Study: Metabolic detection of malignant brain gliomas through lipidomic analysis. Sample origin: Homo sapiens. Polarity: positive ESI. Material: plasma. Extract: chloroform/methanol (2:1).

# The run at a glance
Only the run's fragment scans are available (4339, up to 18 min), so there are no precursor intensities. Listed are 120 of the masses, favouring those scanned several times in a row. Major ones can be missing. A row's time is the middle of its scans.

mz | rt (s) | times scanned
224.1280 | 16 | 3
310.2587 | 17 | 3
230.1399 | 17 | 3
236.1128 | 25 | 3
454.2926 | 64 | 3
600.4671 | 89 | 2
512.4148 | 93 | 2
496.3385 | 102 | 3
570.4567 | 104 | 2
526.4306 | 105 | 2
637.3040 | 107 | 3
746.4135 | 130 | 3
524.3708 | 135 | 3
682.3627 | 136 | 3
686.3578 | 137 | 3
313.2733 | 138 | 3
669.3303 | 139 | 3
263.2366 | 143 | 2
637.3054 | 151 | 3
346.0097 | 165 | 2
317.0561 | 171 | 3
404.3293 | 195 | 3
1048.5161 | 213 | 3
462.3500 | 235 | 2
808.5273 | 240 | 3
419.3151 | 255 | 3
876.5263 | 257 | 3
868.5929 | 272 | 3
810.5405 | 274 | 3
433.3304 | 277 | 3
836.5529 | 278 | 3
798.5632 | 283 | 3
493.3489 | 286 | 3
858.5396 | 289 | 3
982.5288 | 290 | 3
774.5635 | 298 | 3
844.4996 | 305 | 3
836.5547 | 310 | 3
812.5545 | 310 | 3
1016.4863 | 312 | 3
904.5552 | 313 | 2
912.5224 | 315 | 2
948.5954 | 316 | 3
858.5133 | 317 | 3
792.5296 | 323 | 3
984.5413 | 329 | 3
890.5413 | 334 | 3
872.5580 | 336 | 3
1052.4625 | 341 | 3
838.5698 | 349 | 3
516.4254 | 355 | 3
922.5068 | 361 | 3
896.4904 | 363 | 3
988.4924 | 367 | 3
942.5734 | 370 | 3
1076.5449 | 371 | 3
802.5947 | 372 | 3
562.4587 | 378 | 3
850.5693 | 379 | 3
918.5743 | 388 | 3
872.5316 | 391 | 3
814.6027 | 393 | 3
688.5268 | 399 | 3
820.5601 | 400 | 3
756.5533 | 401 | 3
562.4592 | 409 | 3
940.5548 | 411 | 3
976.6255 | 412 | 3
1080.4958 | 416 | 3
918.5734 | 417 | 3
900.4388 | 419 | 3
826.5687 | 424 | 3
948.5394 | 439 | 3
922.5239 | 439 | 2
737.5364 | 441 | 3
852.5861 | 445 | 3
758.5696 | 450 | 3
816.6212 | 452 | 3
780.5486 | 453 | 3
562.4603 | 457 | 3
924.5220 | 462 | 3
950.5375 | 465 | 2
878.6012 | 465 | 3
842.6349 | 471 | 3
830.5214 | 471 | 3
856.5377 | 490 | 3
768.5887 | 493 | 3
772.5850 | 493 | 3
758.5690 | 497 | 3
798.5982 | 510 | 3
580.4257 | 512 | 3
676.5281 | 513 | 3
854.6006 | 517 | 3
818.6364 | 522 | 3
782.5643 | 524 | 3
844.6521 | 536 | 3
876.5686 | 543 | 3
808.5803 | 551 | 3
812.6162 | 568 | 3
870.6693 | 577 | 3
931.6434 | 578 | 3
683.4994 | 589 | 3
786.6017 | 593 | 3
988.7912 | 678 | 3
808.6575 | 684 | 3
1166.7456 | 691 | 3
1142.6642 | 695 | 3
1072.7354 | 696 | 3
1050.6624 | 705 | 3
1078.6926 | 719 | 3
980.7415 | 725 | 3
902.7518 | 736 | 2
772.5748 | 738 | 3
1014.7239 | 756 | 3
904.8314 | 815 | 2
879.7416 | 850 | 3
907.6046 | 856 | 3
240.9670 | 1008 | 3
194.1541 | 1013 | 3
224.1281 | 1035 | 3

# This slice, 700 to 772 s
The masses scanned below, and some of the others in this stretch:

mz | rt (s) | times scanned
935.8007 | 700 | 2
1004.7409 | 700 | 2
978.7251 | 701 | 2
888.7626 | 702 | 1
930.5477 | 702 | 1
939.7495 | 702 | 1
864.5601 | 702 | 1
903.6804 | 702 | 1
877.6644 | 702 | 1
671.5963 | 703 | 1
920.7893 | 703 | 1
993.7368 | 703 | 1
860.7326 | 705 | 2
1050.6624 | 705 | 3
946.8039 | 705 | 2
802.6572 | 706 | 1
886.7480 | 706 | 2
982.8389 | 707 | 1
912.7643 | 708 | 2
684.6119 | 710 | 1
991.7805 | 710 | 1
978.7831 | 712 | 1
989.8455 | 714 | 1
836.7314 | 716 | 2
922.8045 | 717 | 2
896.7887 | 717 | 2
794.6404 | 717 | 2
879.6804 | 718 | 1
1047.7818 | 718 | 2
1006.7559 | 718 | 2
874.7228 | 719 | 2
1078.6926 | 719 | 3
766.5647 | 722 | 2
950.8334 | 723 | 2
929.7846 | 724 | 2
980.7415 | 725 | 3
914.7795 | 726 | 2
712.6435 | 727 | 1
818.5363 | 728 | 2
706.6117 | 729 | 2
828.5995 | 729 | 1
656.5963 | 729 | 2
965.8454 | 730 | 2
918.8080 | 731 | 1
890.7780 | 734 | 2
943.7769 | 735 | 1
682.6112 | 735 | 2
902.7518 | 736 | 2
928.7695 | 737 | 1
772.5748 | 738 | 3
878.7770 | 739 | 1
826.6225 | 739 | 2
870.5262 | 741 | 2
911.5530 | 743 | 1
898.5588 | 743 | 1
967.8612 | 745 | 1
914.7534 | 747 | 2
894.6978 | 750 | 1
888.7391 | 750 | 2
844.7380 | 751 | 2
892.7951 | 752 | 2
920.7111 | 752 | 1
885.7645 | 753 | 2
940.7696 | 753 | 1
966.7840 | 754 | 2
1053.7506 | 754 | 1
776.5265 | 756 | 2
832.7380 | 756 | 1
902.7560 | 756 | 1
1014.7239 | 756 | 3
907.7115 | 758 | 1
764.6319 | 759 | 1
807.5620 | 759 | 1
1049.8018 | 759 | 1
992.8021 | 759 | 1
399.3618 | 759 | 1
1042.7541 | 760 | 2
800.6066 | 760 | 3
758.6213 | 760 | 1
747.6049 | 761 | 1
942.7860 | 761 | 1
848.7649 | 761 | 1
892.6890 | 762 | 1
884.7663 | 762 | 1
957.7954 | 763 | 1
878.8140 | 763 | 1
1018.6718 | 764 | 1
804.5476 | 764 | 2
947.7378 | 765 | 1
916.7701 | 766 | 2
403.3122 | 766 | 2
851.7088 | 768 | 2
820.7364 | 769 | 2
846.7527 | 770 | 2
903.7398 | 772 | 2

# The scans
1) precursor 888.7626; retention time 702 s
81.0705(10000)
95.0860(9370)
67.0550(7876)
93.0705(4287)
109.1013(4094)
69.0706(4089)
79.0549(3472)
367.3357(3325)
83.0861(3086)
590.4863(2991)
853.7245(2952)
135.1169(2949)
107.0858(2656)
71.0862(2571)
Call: Peaks explained: 95.0860 C7H11+, 81.0705 C6H9+, 67.0550 C5H7+. Tentative composition C55H102NO7+.

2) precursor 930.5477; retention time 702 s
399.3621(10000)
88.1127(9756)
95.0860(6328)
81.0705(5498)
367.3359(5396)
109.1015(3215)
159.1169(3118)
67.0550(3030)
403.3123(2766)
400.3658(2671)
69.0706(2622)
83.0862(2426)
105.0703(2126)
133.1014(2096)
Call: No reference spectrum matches. Formula: undetermined. Small ions: 159.1169 C12H15+, 109.1015 C8H13+, 95.0860 C7H11+, 88.1127 C5H14N+, 81.0705 C6H9+.

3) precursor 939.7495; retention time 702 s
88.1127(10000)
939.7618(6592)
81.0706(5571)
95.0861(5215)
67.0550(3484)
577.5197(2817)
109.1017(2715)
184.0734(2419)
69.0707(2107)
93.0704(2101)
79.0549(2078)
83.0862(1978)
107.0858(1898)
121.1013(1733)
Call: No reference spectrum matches. Formula: undetermined. Small ions: 109.1017 C8H13+, 95.0861 C7H11+, 88.1127 C5H14N+, 81.0706 C6H9+, 67.0550 C5H7+.

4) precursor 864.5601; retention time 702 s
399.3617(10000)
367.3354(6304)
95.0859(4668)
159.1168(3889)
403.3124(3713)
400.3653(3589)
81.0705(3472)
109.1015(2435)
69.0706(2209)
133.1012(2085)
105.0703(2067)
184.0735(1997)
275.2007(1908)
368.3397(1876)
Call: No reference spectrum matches. Formula: undetermined. Small ions: 159.1168 C12H15+, 109.1015 C8H13+, 95.0859 C7H11+, 81.0705 C6H9+, 69.0706 C5H9+.

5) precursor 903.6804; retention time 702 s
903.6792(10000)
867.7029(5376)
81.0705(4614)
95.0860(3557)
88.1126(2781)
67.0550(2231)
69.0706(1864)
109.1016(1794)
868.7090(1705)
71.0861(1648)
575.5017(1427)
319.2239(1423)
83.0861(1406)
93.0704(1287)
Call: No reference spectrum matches. Formula: undetermined. Losses from the precursor: HCl to 867.7029. Small ions: 95.0860 C7H11+, 88.1126 C5H14N+, 81.0705 C6H9+, 69.0706 C5H9+, 67.0550 C5H7+.

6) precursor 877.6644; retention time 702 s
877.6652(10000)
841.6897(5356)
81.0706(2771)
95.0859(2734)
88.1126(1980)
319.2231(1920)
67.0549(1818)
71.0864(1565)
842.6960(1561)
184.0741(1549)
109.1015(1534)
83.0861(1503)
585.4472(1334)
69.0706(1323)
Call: Tentative composition C50H95NaO8P+. Another ion of the same compound would help confirm this. Estimated probability 0.76.

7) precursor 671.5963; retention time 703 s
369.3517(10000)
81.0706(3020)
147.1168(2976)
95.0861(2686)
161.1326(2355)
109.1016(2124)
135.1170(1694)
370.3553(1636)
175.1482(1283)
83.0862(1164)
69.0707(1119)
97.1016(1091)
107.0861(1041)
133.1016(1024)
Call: Tentative composition C44H79O4+. Estimated probability 0.83.

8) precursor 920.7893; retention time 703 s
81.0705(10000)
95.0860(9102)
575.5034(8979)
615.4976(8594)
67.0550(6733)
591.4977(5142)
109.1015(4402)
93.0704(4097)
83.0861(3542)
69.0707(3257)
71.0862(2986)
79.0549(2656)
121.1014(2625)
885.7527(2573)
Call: Tentative composition C56H106NO8+.

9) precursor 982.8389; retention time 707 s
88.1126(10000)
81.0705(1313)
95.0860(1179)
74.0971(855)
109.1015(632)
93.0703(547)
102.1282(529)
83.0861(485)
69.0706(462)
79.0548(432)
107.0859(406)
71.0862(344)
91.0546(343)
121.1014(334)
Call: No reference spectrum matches. Formula: undetermined. Small ions: 109.1015 C8H13+, 95.0860 C7H11+, 88.1126 C5H14N+, 81.0705 C6H9+, 74.0971 C4H12N+.

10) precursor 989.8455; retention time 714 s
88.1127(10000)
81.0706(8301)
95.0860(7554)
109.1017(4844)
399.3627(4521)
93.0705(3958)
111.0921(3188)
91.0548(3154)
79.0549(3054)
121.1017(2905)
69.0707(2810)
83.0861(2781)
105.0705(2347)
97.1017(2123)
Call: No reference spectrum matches. Formula: undetermined. Small ions: 109.1017 C8H13+, 95.0860 C7H11+, 93.0705 C7H9+, 88.1127 C5H14N+, 81.0706 C6H9+.

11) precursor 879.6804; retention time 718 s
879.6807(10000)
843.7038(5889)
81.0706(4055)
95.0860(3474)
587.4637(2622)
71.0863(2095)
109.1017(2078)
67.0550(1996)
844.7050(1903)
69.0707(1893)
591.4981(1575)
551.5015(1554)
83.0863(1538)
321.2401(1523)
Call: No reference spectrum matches. Formula: undetermined. Losses from the precursor: HCl to 843.7038. Small ions: 109.1017 C8H13+, 95.0860 C7H11+, 81.0706 C6H9+, 71.0863 C5H11+, 67.0550 C5H7+.

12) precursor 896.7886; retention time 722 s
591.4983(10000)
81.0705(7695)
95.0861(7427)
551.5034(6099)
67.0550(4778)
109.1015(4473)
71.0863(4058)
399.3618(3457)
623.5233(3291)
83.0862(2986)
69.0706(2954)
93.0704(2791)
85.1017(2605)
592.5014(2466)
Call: Assigned product ions: 95.0861 C7H11+, 81.0705 C6H9+. Tentative composition C54H106NO8+. Estimated probability 0.56.

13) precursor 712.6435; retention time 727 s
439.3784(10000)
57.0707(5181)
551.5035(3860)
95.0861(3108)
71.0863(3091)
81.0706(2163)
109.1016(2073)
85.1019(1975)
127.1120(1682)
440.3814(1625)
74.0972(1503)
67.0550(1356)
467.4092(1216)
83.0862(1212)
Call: The ion is C43H86NO6+. Estimated probability 1.00.

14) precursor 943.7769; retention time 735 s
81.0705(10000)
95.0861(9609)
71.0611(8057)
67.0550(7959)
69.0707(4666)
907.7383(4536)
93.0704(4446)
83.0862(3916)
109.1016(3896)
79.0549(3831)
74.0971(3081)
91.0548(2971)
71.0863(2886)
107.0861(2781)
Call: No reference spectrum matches. Formula: undetermined. Small ions: 95.0861 C7H11+, 81.0705 C6H9+, 71.0611 C3H7N2+, 69.0707 C5H9+, 67.0550 C5H7+.

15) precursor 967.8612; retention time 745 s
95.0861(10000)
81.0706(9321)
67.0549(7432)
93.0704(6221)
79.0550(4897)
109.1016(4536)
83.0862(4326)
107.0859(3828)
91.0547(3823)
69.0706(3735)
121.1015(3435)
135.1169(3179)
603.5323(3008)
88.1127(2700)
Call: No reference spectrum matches. Formula: undetermined. Small ions: 95.0861 C7H11+, 93.0704 C7H9+, 81.0706 C6H9+, 79.0550 C6H7+, 67.0549 C5H7+.

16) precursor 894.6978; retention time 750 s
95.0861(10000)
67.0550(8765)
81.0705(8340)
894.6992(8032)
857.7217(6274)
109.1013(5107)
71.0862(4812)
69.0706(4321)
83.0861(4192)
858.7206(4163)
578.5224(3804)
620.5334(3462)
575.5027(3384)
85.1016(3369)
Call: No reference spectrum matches. Formula: undetermined. Losses from the precursor: HCl to 858.7206. Small ions: 109.1013 C8H13+, 95.0861 C7H11+, 81.0705 C6H9+, 71.0862 C5H11+, 67.0550 C5H7+.

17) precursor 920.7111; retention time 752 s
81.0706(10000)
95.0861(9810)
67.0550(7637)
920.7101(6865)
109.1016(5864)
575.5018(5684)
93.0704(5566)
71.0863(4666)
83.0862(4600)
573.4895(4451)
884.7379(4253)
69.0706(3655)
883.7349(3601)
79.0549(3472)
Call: Tentative composition C56H99KNO6+. Another ion of the same compound would help confirm this. Estimated probability 0.52.

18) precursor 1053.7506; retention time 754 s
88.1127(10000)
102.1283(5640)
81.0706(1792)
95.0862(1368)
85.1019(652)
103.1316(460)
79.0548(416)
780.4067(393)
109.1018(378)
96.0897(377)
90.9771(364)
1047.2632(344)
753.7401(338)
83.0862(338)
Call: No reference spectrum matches. Formula: undetermined. Small ions: 102.1283 C6H16N+, 95.0862 C7H11+, 88.1127 C5H14N+, 85.1019 C6H13+, 81.0706 C6H9+.

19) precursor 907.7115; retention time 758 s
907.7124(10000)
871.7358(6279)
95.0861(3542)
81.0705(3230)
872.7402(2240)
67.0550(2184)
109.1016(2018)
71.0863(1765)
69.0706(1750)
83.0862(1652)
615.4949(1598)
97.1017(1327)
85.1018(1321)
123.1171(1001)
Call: Tentative composition C59H96NaO5+. Another ion of the same compound would help confirm this. Estimated probability 0.66.

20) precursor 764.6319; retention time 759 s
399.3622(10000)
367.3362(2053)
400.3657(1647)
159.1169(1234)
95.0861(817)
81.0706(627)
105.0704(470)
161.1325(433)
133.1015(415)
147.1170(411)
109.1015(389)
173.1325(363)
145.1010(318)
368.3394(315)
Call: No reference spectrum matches. Formula: undetermined. Small ions: 159.1169 C12H15+, 95.0861 C7H11+, 81.0706 C6H9+.

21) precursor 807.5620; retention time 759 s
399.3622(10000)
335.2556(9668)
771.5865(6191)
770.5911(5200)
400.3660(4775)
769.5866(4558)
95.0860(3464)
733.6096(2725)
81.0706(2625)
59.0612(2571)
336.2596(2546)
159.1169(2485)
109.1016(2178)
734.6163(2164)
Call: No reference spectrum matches. Formula: undetermined. Losses from the precursor: HCl to 771.5865. Small ions: 159.1169 C12H15+, 109.1016 C8H13+, 95.0860 C7H11+, 81.0706 C6H9+, 59.0612 C2H7N2+.

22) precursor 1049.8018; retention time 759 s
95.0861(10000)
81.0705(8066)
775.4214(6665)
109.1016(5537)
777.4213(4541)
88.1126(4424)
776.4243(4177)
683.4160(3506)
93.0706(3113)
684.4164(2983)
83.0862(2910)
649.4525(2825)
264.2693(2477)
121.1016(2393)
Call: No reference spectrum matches. Formula: undetermined. Small ions: 109.1016 C8H13+, 95.0861 C7H11+, 93.0706 C7H9+, 88.1126 C5H14N+, 81.0705 C6H9+.

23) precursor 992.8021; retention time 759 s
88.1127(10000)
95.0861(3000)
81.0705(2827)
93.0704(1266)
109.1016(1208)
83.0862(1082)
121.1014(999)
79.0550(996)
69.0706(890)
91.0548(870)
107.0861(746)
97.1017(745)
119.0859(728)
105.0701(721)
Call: Tentative composition C61H111KNO6+. Another ion of the same compound would help confirm this. Estimated probability 0.56.

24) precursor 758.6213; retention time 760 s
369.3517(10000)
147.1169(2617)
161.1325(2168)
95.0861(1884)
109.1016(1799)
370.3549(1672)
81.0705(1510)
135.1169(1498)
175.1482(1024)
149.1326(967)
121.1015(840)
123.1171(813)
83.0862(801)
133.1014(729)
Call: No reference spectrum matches. Formula: undetermined. Small ions: 161.1325 C12H17+, 147.1169 C11H15+, 109.1016 C8H13+, 95.0861 C7H11+, 81.0705 C6H9+.

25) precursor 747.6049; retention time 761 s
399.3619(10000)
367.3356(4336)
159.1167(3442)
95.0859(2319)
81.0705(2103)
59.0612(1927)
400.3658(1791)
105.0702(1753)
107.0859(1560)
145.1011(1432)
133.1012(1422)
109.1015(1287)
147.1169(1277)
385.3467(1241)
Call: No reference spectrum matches. Ranked ion formulas (unconfirmed): C41H83N2O9+ 0.08. Small ions: 159.1167 C12H15+, 105.0702 C8H9+, 95.0859 C7H11+, 81.0705 C6H9+, 59.0612 C2H7N2+.

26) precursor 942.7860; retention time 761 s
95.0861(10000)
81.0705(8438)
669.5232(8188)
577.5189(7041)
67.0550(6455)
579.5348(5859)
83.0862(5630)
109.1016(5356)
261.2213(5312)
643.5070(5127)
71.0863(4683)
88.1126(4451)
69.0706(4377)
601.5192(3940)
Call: Tentative composition C57H109KNO6+. Another ion of the same compound would help confirm this. Estimated probability 0.57.

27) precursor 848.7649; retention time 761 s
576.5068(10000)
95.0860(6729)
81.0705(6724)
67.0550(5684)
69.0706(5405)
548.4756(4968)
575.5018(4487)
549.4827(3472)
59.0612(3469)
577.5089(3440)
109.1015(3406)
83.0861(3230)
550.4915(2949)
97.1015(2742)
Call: The ion is C53H102NO6+. This scan alone may not settle the call. Estimated probability 0.96.

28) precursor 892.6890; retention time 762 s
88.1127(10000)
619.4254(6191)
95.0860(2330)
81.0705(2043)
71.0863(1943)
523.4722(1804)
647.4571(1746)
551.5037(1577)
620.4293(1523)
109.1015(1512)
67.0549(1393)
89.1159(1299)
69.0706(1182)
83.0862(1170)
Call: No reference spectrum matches. Formula: undetermined. Small ions: 109.1015 C8H13+, 95.0860 C7H11+, 88.1127 C5H14N+, 81.0705 C6H9+, 71.0863 C5H11+.

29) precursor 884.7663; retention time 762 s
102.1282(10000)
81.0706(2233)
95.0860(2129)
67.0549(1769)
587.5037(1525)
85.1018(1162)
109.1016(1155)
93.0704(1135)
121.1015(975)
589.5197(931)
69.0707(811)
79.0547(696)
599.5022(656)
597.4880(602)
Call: Peaks explained: 587.5037 C38H67O4+, 109.1016 C8H13+, 95.0860 C7H11+, 85.1018 C6H13+, 81.0706 C6H9+, 67.0549 C5H7+. The ion is C56H102NO6+. Estimated probability 1.00. Class: Glycerolipids.

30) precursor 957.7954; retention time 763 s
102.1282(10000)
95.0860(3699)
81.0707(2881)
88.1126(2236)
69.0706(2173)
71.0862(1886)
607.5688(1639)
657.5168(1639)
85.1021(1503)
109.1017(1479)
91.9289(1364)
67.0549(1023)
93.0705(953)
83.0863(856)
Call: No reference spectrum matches. Formula: undetermined. Small ions: 102.1282 C6H16N+, 95.0860 C7H11+, 88.1126 C5H14N+, 81.0707 C6H9+, 69.0706 C5H9+.

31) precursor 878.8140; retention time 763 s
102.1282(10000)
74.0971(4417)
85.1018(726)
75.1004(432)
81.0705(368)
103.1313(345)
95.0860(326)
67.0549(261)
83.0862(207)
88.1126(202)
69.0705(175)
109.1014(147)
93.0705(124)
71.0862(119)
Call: Tentative composition C55H108NO6+. Estimated probability 0.76.

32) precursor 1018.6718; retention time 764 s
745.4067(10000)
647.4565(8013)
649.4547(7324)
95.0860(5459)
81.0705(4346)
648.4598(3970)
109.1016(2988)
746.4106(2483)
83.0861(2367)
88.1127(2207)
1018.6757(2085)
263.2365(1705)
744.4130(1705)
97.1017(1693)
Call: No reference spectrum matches. Formula: undetermined. Small ions: 109.1016 C8H13+, 95.0860 C7H11+, 88.1127 C5H14N+, 83.0861 C6H11+, 81.0705 C6H9+.

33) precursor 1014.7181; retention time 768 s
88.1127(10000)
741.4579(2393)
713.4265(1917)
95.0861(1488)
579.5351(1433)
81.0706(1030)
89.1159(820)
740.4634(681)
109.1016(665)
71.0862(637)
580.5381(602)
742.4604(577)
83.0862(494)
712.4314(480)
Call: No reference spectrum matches. Formula: undetermined. Small ions: 109.1016 C8H13+, 95.0861 C7H11+, 88.1127 C5H14N+, 81.0706 C6H9+, 71.0862 C5H11+.

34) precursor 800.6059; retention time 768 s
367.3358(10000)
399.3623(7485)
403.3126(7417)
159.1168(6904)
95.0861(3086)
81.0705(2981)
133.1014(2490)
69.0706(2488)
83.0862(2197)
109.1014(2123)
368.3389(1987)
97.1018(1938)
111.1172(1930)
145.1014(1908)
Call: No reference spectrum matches. Formula: undetermined. Small ions: 159.1168 C12H15+, 133.1014 C10H13+, 95.0861 C7H11+, 81.0705 C6H9+, 69.0706 C5H9+.

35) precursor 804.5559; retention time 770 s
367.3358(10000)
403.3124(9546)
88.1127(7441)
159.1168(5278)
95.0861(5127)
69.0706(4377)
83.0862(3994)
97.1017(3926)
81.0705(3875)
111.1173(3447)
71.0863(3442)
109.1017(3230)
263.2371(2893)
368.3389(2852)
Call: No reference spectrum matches. Formula: undetermined. Small ions: 159.1168 C12H15+, 95.0861 C7H11+, 88.1127 C5H14N+, 83.0862 C6H11+, 69.0706 C5H9+.

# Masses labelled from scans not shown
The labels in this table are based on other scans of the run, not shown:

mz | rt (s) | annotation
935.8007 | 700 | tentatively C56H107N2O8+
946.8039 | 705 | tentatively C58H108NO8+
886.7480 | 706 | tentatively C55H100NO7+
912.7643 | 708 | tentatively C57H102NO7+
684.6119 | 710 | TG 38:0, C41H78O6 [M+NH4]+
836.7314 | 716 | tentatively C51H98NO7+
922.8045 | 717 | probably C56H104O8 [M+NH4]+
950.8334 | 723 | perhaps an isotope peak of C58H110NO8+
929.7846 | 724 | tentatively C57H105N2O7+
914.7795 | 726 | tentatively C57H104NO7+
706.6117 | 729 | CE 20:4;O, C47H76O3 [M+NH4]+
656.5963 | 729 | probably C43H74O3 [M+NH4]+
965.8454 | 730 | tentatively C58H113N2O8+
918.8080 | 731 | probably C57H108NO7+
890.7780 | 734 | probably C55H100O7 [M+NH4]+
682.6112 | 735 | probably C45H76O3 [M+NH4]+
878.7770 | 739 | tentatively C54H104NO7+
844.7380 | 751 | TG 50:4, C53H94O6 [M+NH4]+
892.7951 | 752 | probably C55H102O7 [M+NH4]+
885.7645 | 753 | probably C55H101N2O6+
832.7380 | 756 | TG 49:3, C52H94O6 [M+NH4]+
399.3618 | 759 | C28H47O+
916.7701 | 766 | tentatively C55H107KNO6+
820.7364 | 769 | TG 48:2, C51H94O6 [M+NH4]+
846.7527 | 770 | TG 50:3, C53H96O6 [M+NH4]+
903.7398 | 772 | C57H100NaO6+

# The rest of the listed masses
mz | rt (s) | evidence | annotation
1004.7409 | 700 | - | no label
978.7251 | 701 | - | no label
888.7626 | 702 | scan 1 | tentatively C55H102NO7+
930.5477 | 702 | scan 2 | no label
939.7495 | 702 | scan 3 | no label
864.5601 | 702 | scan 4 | no label
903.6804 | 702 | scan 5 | no label
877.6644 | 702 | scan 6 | tentatively C50H95NaO8P+
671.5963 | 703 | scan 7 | tentatively C44H79O4+
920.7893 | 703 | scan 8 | tentatively C56H106NO8+
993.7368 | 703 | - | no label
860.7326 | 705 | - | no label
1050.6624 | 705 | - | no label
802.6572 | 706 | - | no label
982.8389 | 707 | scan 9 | no label
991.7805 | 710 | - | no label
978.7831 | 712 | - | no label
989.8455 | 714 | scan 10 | no label
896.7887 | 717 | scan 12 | tentatively C54H106NO8+
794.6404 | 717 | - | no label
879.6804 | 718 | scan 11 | no label
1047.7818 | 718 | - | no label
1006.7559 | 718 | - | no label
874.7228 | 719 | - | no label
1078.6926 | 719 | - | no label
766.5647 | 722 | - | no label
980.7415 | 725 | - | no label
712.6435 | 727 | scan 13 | C43H86NO6+
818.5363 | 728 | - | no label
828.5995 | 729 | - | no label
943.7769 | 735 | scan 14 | no label
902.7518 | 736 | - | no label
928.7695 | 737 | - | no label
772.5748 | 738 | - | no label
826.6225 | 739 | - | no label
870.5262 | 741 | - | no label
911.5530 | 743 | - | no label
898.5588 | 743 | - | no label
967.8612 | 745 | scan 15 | no label
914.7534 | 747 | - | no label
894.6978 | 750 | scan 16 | no label
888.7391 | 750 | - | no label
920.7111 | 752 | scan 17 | tentatively C56H99KNO6+
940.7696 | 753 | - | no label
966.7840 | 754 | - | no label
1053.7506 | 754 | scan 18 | no label
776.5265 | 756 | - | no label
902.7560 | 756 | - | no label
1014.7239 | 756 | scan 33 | no label
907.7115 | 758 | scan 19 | tentatively C59H96NaO5+
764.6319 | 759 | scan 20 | no label
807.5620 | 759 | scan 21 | no label
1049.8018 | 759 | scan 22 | no label
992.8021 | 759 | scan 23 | tentatively C61H111KNO6+
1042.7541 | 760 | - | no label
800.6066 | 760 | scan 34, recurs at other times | no label (perhaps background, or a peak's tail)
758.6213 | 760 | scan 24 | no label
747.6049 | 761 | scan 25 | no label
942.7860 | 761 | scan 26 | tentatively C57H109KNO6+
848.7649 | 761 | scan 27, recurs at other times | probably C53H102NO6+ (perhaps background, or a peak's tail)
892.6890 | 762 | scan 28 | no label
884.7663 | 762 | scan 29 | C56H102NO6+
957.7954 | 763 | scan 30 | no label
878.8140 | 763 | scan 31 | tentatively C55H108NO6+
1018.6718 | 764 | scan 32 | no label
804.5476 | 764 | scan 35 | no label
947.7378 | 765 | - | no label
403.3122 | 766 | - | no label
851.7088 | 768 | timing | probably [M+Na]+ of the molecule that gives 846.7527 (TG 50:3)

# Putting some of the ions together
- At 770 s, 2 masses probably come from one molecule, TG 50:3 (C53H96O6): 846.7527 [M+NH4]+ and 851.7088 [M+Na]+.